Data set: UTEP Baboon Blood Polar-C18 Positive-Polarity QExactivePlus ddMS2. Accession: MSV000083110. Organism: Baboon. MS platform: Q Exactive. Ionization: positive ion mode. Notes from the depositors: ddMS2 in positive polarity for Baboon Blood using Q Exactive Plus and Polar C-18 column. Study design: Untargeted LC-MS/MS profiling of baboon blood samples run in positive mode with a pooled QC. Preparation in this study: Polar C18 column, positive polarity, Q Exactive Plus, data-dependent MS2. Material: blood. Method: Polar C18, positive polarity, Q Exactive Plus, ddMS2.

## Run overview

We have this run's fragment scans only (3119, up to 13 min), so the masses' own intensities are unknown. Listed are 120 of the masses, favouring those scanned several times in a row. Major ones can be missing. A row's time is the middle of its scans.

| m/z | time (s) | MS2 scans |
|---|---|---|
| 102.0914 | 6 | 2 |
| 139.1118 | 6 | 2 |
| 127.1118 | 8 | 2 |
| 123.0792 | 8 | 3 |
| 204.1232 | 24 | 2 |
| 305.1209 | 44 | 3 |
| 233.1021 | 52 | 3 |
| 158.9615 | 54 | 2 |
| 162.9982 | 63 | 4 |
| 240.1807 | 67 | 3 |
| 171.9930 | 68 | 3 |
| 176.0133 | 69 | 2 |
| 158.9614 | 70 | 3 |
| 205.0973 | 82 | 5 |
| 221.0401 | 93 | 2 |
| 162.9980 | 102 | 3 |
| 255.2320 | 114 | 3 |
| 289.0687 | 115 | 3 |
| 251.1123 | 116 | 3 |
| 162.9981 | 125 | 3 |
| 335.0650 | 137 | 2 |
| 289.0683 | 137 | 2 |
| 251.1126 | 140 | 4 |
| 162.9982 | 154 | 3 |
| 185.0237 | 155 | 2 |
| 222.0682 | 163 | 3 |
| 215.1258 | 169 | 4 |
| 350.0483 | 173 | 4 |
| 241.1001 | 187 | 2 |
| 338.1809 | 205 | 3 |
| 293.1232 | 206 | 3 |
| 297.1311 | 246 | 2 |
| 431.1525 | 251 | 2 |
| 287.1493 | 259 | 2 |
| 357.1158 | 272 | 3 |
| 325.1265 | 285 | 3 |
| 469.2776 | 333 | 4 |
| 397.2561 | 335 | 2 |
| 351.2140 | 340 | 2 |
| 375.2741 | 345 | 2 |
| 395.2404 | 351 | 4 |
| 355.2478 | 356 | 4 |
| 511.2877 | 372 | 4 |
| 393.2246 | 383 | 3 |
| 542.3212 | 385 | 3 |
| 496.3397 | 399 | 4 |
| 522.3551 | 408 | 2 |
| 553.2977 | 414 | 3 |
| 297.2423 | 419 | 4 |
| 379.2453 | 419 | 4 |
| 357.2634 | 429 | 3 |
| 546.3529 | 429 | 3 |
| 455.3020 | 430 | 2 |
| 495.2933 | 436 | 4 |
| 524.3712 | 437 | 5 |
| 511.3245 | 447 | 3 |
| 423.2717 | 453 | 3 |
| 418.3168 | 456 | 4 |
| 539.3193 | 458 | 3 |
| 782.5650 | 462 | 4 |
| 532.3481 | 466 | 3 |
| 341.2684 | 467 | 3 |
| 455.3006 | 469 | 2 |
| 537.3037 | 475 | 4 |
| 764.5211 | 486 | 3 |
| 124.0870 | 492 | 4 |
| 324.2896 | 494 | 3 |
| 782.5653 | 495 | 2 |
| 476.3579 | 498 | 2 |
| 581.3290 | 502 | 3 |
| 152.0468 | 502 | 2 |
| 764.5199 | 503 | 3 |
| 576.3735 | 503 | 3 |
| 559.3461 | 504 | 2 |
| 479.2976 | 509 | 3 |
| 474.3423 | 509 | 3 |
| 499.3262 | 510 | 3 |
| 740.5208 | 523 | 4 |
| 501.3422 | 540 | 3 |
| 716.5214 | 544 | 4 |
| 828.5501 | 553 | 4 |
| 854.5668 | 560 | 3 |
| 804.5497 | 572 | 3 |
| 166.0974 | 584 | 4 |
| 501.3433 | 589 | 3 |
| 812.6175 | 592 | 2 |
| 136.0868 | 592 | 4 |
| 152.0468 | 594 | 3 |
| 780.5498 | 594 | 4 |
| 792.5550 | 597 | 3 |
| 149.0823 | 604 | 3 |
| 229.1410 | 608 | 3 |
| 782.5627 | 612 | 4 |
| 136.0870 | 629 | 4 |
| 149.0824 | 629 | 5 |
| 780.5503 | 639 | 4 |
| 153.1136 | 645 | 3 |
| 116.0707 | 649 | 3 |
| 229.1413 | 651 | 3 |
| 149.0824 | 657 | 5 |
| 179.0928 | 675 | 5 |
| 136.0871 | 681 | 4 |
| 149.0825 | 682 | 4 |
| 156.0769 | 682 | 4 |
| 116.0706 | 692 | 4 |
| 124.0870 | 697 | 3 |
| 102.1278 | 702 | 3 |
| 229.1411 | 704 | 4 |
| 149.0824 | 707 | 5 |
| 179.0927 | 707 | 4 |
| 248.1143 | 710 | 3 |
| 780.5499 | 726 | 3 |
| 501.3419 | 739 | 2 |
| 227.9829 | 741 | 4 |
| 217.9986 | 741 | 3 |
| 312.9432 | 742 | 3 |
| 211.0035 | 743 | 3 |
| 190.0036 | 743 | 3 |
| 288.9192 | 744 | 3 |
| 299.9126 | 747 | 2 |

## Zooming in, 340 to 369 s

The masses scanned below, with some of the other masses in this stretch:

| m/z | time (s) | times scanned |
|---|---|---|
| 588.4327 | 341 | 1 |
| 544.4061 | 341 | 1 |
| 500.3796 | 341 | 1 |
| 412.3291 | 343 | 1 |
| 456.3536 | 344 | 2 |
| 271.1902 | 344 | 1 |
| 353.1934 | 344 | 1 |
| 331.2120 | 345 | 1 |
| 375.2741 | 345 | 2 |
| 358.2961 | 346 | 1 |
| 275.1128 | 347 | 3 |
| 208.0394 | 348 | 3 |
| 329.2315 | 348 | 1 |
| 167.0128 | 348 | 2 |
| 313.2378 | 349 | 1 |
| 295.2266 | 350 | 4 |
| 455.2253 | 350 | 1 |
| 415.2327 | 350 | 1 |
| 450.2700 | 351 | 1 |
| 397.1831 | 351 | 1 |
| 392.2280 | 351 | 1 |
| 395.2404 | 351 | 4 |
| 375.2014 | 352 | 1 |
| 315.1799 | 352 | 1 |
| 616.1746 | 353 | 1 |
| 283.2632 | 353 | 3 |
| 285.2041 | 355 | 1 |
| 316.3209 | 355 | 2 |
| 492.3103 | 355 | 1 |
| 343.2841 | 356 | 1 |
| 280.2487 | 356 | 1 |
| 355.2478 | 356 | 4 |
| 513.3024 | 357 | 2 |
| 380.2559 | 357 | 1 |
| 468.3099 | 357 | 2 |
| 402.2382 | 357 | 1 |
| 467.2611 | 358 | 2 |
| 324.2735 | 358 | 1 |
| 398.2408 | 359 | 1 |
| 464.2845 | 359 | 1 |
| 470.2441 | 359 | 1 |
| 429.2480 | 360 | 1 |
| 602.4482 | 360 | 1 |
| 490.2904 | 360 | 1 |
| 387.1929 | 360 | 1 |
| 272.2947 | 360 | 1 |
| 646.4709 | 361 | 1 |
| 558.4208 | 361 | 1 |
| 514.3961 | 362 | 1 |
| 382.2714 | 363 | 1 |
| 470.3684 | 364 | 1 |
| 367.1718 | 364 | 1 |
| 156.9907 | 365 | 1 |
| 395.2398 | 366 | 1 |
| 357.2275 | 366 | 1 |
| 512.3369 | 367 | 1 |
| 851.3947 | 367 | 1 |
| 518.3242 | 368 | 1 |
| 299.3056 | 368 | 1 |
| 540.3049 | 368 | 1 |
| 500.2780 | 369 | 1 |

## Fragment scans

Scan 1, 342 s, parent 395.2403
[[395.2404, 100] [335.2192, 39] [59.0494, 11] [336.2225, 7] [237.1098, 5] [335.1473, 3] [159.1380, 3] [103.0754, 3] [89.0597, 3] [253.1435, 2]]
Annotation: Likely formula C20H36O6 ([M+Na]+, ion C20H36NaO6+).
Peak assignments:
395.2404 C20H36NaO6+ precursor
335.2192 C18H32NaO4+ loss of C2H4O2
253.1435 C14H21O4+
237.1098 C11H18NaO4+
159.1380 C9H19O2+
103.0754 C5H11O2+
89.0597 C4H9O2+
59.0494 C3H7O+

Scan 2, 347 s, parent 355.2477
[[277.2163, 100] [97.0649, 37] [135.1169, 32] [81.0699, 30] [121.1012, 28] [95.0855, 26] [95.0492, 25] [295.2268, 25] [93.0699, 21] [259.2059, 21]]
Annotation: Likely formula C20H34O5 ([M+H]+, ion C20H35O5+).
Peak assignments:
295.2268 C18H31O3+ loss of C2H4O2
277.2163 C18H29O2+ loss of C2H6O3
259.2059 C18H27O+
135.1169 C10H15+
121.1012 C9H13+
97.0649 C6H9O+
95.0855 C7H11+
95.0492 C6H7O+
93.0699 C7H9+
81.0699 C6H9+

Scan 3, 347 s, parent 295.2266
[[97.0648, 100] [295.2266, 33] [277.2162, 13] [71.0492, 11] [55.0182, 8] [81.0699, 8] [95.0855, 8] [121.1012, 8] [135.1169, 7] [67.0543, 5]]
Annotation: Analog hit: FA 18:2;O | [M+H-H2O]+ | delta +15.9949 | +O. 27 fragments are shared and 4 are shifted. That gives C18H31O3+. Treat the relationship as a lead only.
Peak assignments:
295.2266 C18H31O3+ precursor
277.2162 C18H29O2+ loss of H2O
135.1169 C10H15+
121.1012 C9H13+
97.0648 C6H9O+
95.0855 C7H11+
81.0699 C6H9+
71.0492 C4H7O+
67.0543 C5H7+

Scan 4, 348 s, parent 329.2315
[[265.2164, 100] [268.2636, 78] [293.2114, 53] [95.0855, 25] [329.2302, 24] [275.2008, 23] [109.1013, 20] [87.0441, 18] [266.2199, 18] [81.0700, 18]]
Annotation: Best ion formula, uncertain: C18H33O5+.
Peak assignments:
329.2302 C18H33O5+ precursor
293.2114 C18H29O3+ loss of 2 H2O
275.2008 C18H27O2+ loss of 3 H2O
265.2164 C17H29O2+ loss of CH2O2 + H2O
109.1013 C8H13+
95.0855 C7H11+
87.0441 C4H7O2+
81.0700 C6H9+

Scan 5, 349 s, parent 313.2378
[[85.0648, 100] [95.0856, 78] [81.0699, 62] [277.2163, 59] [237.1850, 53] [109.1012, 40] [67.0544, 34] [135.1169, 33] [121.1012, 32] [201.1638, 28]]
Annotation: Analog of FA 18:2;O; mass difference +15.9949, +O. (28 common, 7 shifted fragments) Likely C18H32O4, observed as [M+H]+. The scaffold is a hypothesis.
Peak assignments:
277.2163 C18H29O2+ loss of 2 H2O
135.1169 C10H15+
121.1012 C9H13+
109.1012 C8H13+
95.0856 C7H11+
85.0648 C5H9O+
81.0699 C6H9+
67.0544 C5H7+

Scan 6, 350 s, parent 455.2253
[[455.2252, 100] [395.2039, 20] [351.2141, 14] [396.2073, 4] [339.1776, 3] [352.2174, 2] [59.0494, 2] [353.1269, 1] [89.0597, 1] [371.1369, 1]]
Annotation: Likely formula C21H36O9 ([M+Na]+, ion C21H36NaO9+).
Peak assignments:
455.2252 C21H36NaO9+ precursor
395.2039 C19H32NaO7+ loss of C2H4O2
351.2141 C18H32NaO5+
339.1776 C16H28NaO6+
89.0597 C4H9O2+
59.0494 C3H7O+

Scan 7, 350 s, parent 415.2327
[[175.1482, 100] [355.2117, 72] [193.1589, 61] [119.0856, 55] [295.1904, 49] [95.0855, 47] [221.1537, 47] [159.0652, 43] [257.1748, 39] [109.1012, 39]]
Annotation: Likely formula C21H34O8 ([M+H]+, ion C21H35O8+).
Peak assignments:
355.2117 C19H31O6+ loss of C2H4O2
295.1904 C17H27O4+
257.1748 C14H25O4+
221.1537 C14H21O2+
193.1589 C13H21O+
175.1482 C13H19+
159.0652 C7H11O4+
119.0856 C9H11+
109.1012 C8H13+
95.0855 C7H11+

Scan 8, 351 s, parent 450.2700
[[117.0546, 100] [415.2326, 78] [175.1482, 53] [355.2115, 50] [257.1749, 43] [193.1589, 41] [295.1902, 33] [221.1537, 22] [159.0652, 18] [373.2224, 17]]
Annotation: Comes out with scan 6, and together they fit one molecule, C21H36O9, as [M+Na]+ there and [M+NH4]+ here. The ion is then C21H40NO9+.
Peak assignments:
415.2326 C21H35O8+ loss of H2O + NH3
373.2224 C19H33O7+ loss of C2H7NO2
355.2115 C19H31O6+
257.1749 C14H25O4+
221.1537 C14H21O2+
193.1589 C13H21O+
175.1482 C13H19+
159.0652 C7H11O4+
117.0546 C5H9O3+

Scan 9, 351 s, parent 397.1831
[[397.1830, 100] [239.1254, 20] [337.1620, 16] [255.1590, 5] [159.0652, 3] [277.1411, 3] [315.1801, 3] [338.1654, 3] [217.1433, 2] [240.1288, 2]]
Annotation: Likely formula C18H30O8 ([M+Na]+, ion C18H30NaO8+). Class: Glycerolipids.
Peak assignments:
397.1830 C18H30NaO8+ precursor
337.1620 C16H26NaO6+ loss of C2H4O2
315.1801 C16H27O6+ loss of C2H3NaO2
277.1411 C14H22NaO4+
255.1590 C14H23O4+
239.1254 C11H20NaO4+
217.1433 C11H21O4+
159.0652 C7H11O4+

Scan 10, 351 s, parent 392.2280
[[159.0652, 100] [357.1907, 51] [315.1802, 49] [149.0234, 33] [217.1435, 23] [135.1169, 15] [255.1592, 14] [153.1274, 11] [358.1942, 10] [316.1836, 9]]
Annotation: Comes out with scan 9, and together they fit one molecule, C18H30O8, as [M+Na]+ there and [M+NH4]+ here. That would make the ion C18H34NO8+.
Peak assignments:
357.1907 C18H29O7+ loss of H2O + NH3
315.1802 C16H27O6+ loss of C2H7NO2
255.1592 C14H23O4+
217.1435 C11H21O4+
159.0652 C7H11O4+
153.1274 C10H17O+
149.0234 C8H5O3+
135.1169 C10H15+

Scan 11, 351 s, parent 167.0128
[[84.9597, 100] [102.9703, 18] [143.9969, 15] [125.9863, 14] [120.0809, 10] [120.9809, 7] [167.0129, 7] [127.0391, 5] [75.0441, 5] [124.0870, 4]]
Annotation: Reads as inorganic or metal-containing ion.

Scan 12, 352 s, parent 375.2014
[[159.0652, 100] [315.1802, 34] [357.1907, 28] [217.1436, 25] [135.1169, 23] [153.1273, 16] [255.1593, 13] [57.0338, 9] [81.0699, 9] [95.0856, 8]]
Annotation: Appears at about the same time as scan 9, and the two masses fit one molecule, C18H30O8, as [M+Na]+ there and [M+H]+ here. The ion is then C18H31O8+.
Peak assignments:
357.1907 C18H29O7+ loss of H2O
315.1802 C16H27O6+ loss of C2H4O2
255.1593 C14H23O4+
217.1436 C11H21O4+
159.0652 C7H11O4+
153.1273 C10H17O+
135.1169 C10H15+
95.0856 C7H11+
81.0699 C6H9+
57.0338 C3H5O+

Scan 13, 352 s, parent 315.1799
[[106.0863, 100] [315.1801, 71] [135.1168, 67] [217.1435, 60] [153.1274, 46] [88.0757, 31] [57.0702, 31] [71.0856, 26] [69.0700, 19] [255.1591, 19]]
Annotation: Composition C16H27O6+; not identified further.
Peak assignments:
315.1801 C16H27O6+ precursor
255.1591 C14H23O4+ loss of C2H4O2
217.1435 C11H21O4+ loss of C5H6O2
153.1274 C10H17O+
135.1168 C10H15+
71.0856 C5H11+
69.0700 C5H9+
57.0702 C4H9+

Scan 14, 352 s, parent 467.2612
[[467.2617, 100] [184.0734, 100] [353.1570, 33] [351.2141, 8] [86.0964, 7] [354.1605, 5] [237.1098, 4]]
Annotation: Low-mass fragments fit 86.0964 C5H12N+.

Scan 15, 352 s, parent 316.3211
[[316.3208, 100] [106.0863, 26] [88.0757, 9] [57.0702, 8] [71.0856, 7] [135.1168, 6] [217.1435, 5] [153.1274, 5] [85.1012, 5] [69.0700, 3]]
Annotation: Composition C19H42NO2+; not identified further.
Peak assignments:
316.3208 C19H42NO2+ precursor
153.1274 C10H17O+
135.1168 C10H15+
85.1012 C6H13+
71.0856 C5H11+
69.0700 C5H9+
57.0702 C4H9+

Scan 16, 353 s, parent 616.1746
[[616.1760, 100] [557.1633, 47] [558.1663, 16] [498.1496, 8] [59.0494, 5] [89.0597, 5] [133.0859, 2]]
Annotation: Low-mass fragments fit 89.0597 C4H9O2+, 59.0494 C3H7O+.

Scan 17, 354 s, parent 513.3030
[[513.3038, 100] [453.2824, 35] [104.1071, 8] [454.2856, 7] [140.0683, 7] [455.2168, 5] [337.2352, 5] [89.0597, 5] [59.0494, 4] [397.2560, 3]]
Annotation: Mass differences fit C2H4O2 to 453.2824. Low-mass fragments fit 104.1071 C5H14NO+, 89.0597 C4H9O2+, 59.0494 C3H7O+. Commonly read as 104.1071 (choline), though other structures fit.

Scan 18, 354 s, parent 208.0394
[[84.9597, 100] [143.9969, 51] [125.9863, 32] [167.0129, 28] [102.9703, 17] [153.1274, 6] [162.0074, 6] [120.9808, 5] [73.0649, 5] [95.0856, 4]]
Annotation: Reads as calcium adduct ion (CaC7H10N3O2+).

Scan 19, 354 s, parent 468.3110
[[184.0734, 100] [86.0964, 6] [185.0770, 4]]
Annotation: Composition C22H47NO7P+; not identified further. Class: Glycerophospholipids.
Peak assignments:
184.0734 C5H15NO4P+
86.0964 C5H12N+

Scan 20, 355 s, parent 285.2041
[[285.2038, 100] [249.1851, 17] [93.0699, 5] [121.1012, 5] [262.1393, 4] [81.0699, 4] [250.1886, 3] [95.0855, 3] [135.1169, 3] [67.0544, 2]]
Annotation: Low-mass fragments fit 135.1169 C10H15+, 121.1012 C9H13+, 95.0855 C7H11+, 93.0699 C7H9+, 81.0699 C6H9+, 67.0544 C5H7+.

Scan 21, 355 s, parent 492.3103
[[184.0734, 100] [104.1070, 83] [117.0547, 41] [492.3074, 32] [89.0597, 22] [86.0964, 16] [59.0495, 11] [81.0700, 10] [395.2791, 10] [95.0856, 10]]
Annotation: LPC 16:2, C24H46NO7P, [M+H]+; lysophosphatidylcholine by its class-specific fragments.
Peak assignments:
492.3074 C24H47NO7P+ precursor
184.0734 C5H15NO4P+
117.0547 C5H9O3+
104.1070 C5H14NO+
95.0856 C7H11+
86.0964 C5H12N+
81.0700 C6H9+
59.0495 C3H7O+

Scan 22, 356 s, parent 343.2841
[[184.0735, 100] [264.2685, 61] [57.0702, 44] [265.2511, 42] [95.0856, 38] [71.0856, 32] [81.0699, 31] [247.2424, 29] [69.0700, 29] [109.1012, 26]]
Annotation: Low-mass fragments fit 109.1012 C8H13+, 95.0856 C7H11+, 81.0699 C6H9+, 71.0856 C5H11+, 69.0700 C5H9+, 57.0702 C4H9+.

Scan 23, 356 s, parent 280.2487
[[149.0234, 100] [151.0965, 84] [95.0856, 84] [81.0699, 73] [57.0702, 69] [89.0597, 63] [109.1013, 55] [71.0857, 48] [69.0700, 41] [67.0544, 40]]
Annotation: Low-mass fragments fit 151.0965 C6H15O4+, 71.0857 C5H11+, 69.0700 C5H9+, 67.0544 C5H7+, 57.0702 C4H9+.

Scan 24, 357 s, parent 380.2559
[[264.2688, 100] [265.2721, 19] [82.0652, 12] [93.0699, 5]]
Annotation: Likely the lipid SPBP 18:1;O2 (C18H38NO5P, [M+H]+). Much of the strong signal is not assigned to this ion.

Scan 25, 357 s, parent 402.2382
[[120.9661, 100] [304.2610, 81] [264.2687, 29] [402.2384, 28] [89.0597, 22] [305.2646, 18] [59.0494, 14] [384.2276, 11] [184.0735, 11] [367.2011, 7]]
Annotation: Elutes with scan 24, and together they fit one molecule, C18H38NO5P, as [M+H]+ there and [M+Na]+ here. That would make the ion C18H38NNaO5P+.

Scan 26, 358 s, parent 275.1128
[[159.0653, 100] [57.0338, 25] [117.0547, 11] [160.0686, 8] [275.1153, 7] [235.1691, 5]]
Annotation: Best ion formula, uncertain: C12H19O7+. May be an in-source fragment.
Peak assignments:
275.1153 C12H19O7+ precursor
159.0653 C7H11O4+
117.0547 C5H9O3+
57.0338 C3H5O+

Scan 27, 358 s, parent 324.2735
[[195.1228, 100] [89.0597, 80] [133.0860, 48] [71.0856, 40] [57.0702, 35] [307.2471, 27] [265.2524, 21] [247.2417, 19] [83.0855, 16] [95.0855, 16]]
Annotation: Tentatively CCCCCCCCOCCOCCOCCOCCO (C16H34O5, [M+NH4]+). Class: Organooxygen compounds.
Chance of each structure for C16H34O5 [M+NH4]+:
CCCCCCCCOCCOCCOCCOCCO: 0.61
not listed: 0.39
Peak assignments:
307.2471 C16H35O5+ loss of NH3
195.1228 C8H19O5+
133.0860 C6H13O3+
95.0855 C7H11+
89.0597 C4H9O2+
83.0855 C6H11+
71.0856 C5H11+
57.0702 C4H9+

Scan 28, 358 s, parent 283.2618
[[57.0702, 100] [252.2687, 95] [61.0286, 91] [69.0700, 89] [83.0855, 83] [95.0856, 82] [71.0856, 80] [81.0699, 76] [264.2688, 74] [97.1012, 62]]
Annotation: Low-mass fragments fit 97.1012 C7H13+, 95.0856 C7H11+, 83.0855 C6H11+, 81.0699 C6H9+, 71.0856 C5H11+, 69.0700 C5H9+, 61.0286 C2H5O2+, 57.0702 C4H9+.

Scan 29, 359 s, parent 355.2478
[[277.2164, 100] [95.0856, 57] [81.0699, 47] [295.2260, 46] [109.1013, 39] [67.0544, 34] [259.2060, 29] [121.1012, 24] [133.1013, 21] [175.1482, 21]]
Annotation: Likely formula C20H34O5 ([M+H]+, ion C20H35O5+).
Peak assignments:
295.2260 C18H31O3+ loss of C2H4O2
277.2164 C18H29O2+ loss of C2H6O3
259.2060 C18H27O+
175.1482 C13H19+
133.1013 C10H13+
121.1012 C9H13+
109.1013 C8H13+
95.0856 C7H11+
81.0699 C6H9+
67.0544 C5H7+

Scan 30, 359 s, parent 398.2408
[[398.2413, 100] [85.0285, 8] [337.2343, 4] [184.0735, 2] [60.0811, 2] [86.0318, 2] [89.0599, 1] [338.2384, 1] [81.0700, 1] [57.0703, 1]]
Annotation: Tentatively CC(C)(C)C(=O)Nc1cc(NC(=O)C(C)(C)C)cc(NC(=O)C(C)(C)C)c1 (C21H33N3O3, [M+Na]+). Another ion of the same compound would help confirm this.
Peak assignments:
398.2413 C21H33N3NaO3+ precursor
85.0285 C4H5O2+
81.0700 C6H9+
60.0811 C3H10N+
57.0703 C4H9+

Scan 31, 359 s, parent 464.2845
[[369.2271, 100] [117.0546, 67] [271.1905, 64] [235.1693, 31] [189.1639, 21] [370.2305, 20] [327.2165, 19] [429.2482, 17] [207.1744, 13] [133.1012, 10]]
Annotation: Candidate ion formulas, none certain: C22H42NO9+, score 0.24. Mass differences fit H2O + NH3 to 429.2482. Low-mass fragments fit 133.1012 C10H13+, 117.0546 C5H9O3+.

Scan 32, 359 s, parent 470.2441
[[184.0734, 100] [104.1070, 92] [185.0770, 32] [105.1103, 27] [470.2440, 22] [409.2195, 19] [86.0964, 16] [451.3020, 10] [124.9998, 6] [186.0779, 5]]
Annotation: Low-mass fragments fit 104.1070 C5H14NO+, 86.0964 C5H12N+. Commonly read as 104.1070 (choline), though other structures fit.

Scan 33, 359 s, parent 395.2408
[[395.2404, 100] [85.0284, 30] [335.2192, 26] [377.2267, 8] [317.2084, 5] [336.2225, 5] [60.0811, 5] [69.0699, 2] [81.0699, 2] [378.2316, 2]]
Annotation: Likely formula C20H36O6 ([M+Na]+, ion C20H36NaO6+). A better scan would help confirm this.
Peak assignments:
395.2404 C20H36NaO6+ precursor
335.2192 C18H32NaO4+ loss of C2H4O2
317.2084 C18H30NaO3+ loss of C2H6O3
85.0284 C4H5O2+
81.0699 C6H9+
69.0699 C5H9+

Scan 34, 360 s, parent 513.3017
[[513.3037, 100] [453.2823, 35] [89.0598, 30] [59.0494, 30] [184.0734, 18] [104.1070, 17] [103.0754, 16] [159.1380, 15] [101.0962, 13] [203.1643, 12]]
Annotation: Candidate ion formulas, none certain: C22H45N2O11+, score 0.61. Assuming C22H45N2O11+: assigned ions: 453.2823 C20H41N2O9+, 203.1643 C11H23O3+, 159.1380 C9H19O2+, 104.1070 C5H14NO+, 103.0754 C5H11O2+, 101.0962 C6H13O+, 89.0598 C4H9O2+, 59.0494 C3H7O+.

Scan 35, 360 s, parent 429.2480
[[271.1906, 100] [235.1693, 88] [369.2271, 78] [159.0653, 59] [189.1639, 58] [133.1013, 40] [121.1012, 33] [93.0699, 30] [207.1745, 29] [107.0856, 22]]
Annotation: Likely formula C22H36O8 ([M+H]+, ion C22H37O8+).
Peak assignments:
369.2271 C20H33O6+ loss of C2H4O2
271.1906 C15H27O4+
235.1693 C15H23O2+
207.1745 C14H23O+
189.1639 C14H21+
159.0653 C7H11O4+
133.1013 C10H13+
121.1012 C9H13+
107.0856 C8H11+
93.0699 C7H9+

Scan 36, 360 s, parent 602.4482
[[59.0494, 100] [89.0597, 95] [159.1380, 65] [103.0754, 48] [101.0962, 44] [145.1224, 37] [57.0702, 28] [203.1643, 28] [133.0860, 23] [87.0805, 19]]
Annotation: [M+NH4]+ of C29H60O11; a weak lead is CCCCCOCCOCCOCCOCCOCCOCCOCCOCCOCCOCCOCCCC or something close to it. Class: Organooxygen compounds.
Peak assignments:
203.1643 C11H23O3+
159.1380 C9H19O2+
145.1224 C8H17O2+
133.0860 C6H13O3+
103.0754 C5H11O2+
101.0962 C6H13O+
89.0597 C4H9O2+
87.0805 C5H11O+
59.0494 C3H7O+
57.0702 C4H9+

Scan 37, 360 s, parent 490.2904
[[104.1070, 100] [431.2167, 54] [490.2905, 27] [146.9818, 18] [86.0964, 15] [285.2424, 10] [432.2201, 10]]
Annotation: C22H46NO7P, seen as [M+Na]+: LPC 14:0. Belongs to lysophosphatidylcholine.
Peak assignments:
490.2905 C22H46NNaO7P+ precursor
431.2167 C19H37NaO7P+ loss of C3H9N
285.2424 C17H33O3+
146.9818 C2H5NaO4P+
104.1070 C5H14NO+
86.0964 C5H12N+

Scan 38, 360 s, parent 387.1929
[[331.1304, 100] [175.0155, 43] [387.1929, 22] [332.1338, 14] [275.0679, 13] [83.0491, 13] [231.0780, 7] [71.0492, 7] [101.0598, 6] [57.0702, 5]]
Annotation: Best ion formula, uncertain: C21H27N2O5+.

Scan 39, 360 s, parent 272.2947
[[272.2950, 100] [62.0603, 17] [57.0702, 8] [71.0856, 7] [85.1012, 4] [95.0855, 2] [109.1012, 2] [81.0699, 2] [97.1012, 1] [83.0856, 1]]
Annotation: Likely formula C17H37NO ([M+H]+, ion C17H38NO+).
Peak assignments:
272.2950 C17H38NO+ precursor
109.1012 C8H13+
97.1012 C7H13+
95.0855 C7H11+
85.1012 C6H13+
83.0856 C6H11+
81.0699 C6H9+
71.0856 C5H11+
62.0603 C2H8NO+
57.0702 C4H9+

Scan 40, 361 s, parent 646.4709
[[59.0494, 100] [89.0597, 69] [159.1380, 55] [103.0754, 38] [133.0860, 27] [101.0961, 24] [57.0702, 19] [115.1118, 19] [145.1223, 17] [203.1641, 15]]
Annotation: Likely formula C31H64O12 ([M+NH4]+, ion C31H68NO12+). Class: Organooxygen compounds.
Peak assignments:
203.1641 C11H23O3+
159.1380 C9H19O2+
145.1223 C8H17O2+
133.0860 C6H13O3+
115.1118 C7H15O+
103.0754 C5H11O2+
101.0961 C6H13O+
89.0597 C4H9O2+
59.0494 C3H7O+
57.0702 C4H9+

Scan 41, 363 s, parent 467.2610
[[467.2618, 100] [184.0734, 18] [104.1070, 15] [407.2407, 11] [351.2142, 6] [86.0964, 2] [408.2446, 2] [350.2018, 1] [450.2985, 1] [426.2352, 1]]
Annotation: Mass differences fit C2H4O2 to 407.2407. Low-mass fragments fit 104.1070 C5H14NO+, 86.0964 C5H12N+. Commonly read as 104.1070 (choline), though other structures fit.

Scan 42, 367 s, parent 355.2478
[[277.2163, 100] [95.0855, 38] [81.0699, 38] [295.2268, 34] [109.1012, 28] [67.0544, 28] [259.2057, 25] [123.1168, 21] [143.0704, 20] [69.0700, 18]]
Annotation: Likely formula C20H34O5 ([M+H]+, ion C20H35O5+).
Peak assignments:
295.2268 C18H31O3+ loss of C2H4O2
277.2163 C18H29O2+ loss of C2H6O3
259.2057 C18H27O+
143.0704 C7H11O3+
123.1168 C9H15+
109.1012 C8H13+
95.0855 C7H11+
81.0699 C6H9+
69.0700 C5H9+
67.0544 C5H7+

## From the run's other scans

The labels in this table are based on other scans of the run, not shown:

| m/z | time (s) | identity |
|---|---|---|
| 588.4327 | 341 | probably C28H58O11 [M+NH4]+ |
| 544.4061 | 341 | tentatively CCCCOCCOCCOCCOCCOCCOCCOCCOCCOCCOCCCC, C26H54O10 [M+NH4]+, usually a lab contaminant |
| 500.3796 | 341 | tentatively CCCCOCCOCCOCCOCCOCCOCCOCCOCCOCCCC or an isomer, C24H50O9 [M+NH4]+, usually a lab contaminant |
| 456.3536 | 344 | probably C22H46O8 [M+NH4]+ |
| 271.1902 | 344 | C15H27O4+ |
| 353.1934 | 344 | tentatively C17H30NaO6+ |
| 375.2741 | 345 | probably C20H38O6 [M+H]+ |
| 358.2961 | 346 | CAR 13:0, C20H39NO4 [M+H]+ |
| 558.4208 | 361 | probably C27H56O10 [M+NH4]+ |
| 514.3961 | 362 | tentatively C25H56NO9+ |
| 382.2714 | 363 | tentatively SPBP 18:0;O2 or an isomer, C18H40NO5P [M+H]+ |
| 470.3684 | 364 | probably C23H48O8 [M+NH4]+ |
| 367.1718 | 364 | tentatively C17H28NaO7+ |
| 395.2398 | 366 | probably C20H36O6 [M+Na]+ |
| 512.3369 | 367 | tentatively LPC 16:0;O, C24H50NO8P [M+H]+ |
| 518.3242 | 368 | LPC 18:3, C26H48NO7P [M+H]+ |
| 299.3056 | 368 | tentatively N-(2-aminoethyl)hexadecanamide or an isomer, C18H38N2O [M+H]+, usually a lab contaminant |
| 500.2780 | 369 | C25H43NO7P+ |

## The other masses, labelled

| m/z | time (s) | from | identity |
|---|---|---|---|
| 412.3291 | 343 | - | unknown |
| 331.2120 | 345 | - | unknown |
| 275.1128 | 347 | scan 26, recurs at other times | tentatively C12H19O7+ (perhaps background, or a peak's tail) |
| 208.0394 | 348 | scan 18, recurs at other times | probably a calcium adduct ion (perhaps background, or a peak's tail) |
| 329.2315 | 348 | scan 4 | tentatively C18H33O5+ |
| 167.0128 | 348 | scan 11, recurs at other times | probably an inorganic or metal-containing ion (perhaps background, or a peak's tail) |
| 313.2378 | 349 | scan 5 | probably C18H32O4 [M+H]+ |
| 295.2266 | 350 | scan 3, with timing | probably [M+H-H2O]+ of the molecule that gives 313.2378 (C18H32O4) |
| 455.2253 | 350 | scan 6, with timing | probably [M+Na]+ of the molecule that gives 450.2700 (C21H36O9) |
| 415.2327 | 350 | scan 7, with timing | probably [M+H-H2O]+ of the molecule that gives 450.2700 (C21H36O9) |
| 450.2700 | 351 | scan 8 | probably C21H36O9 [M+NH4]+ |
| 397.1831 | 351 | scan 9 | probably C18H30O8 [M+Na]+ |
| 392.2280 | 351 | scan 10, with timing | probably [M+NH4]+ of the molecule that gives 397.1831 (C18H30O8) |
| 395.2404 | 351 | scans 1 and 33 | probably C20H36O6 [M+Na]+ |
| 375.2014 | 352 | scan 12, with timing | probably [M+H]+ of the molecule that gives 397.1831 (C18H30O8) |
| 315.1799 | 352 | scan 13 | C16H27O6+ |
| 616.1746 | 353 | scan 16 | unknown |
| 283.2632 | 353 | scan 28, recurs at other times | unknown (perhaps background, or a peak's tail) |
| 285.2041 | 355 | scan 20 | unknown |
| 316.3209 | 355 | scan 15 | C19H42NO2+ |
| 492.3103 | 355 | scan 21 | LPC 16:2, C24H46NO7P [M+H]+ |
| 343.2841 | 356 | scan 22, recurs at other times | unknown (perhaps background, or a peak's tail) |
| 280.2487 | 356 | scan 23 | unknown |
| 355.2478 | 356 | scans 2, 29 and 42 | probably C20H34O5 [M+H]+ |
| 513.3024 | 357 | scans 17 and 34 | unknown |
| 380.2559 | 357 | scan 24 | likely SPBP 18:1;O2, C18H38NO5P [M+H]+ (the spectrum may be mixed) |
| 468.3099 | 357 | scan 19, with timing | probably [M+H]+ of the molecule that gives 490.2904 (putatively LPC 14:0) |
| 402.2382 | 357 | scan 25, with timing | probably [M+Na]+ of the molecule that gives 380.2559 (likely SPBP 18:1;O2) |
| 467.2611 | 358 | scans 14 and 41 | unknown |
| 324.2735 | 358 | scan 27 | tentatively CCCCCCCCOCCOCCOCCOCCO, C16H34O5 [M+NH4]+, usually a lab contaminant |
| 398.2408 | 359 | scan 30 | tentatively CC(C)(C)C(=O)Nc1cc(NC(=O)C(C)(C)C)cc(NC(=O)C(C)(C)C)c1, C21H33N3O3 [M+Na]+, usually a lab contaminant |
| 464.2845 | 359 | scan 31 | unknown |
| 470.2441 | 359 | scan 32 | unknown |
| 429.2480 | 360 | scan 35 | probably C22H36O8 [M+H]+ |
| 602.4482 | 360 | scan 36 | tentatively CCCCCOCCOCCOCCOCCOCCOCCOCCOCCOCCOCCOCCCC or an isomer, C29H60O11 [M+NH4]+, usually a lab contaminant |
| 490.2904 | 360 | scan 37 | putatively LPC 14:0, C22H46NO7P [M+Na]+ |
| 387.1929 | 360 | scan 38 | tentatively C21H27N2O5+ |
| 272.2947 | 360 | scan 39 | probably C17H37NO [M+H]+ |
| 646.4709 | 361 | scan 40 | probably C31H64O12 [M+NH4]+ |
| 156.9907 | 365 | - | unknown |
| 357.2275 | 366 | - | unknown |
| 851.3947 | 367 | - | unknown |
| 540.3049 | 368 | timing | probably [M+Na]+ of the molecule that gives 518.3242 (LPC 18:3) |

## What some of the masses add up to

- At 349 s, 2 masses probably come from one molecule, C18H32O4: 313.2378 [M+H]+ and 295.2266 [M+H-H2O]+.
- At 351 s, 3 masses probably come from one molecule, C21H36O9: 450.2700 [M+NH4]+, 455.2253 [M+Na]+ and 415.2327 [M+H-H2O]+.
- At 351 s, 3 masses probably come from one molecule, C18H30O8: 397.1831 [M+Na]+, 375.2014 [M+H]+ and 392.2280 [M+NH4]+.
- At 357 s, 2 masses probably come from one molecule, likely SPBP 18:1;O2 (C18H38NO5P): 380.2559 [M+H]+ and 402.2382 [M+Na]+.
- At 360 s, 2 masses probably come from one molecule, putatively LPC 14:0 (C22H46NO7P): 490.2904 [M+Na]+ and 468.3099 [M+H]+.
- At 368 s, 2 masses probably come from one molecule, LPC 18:3 (C26H48NO7P): 518.3242 [M+H]+ and 540.3049 [M+Na]+.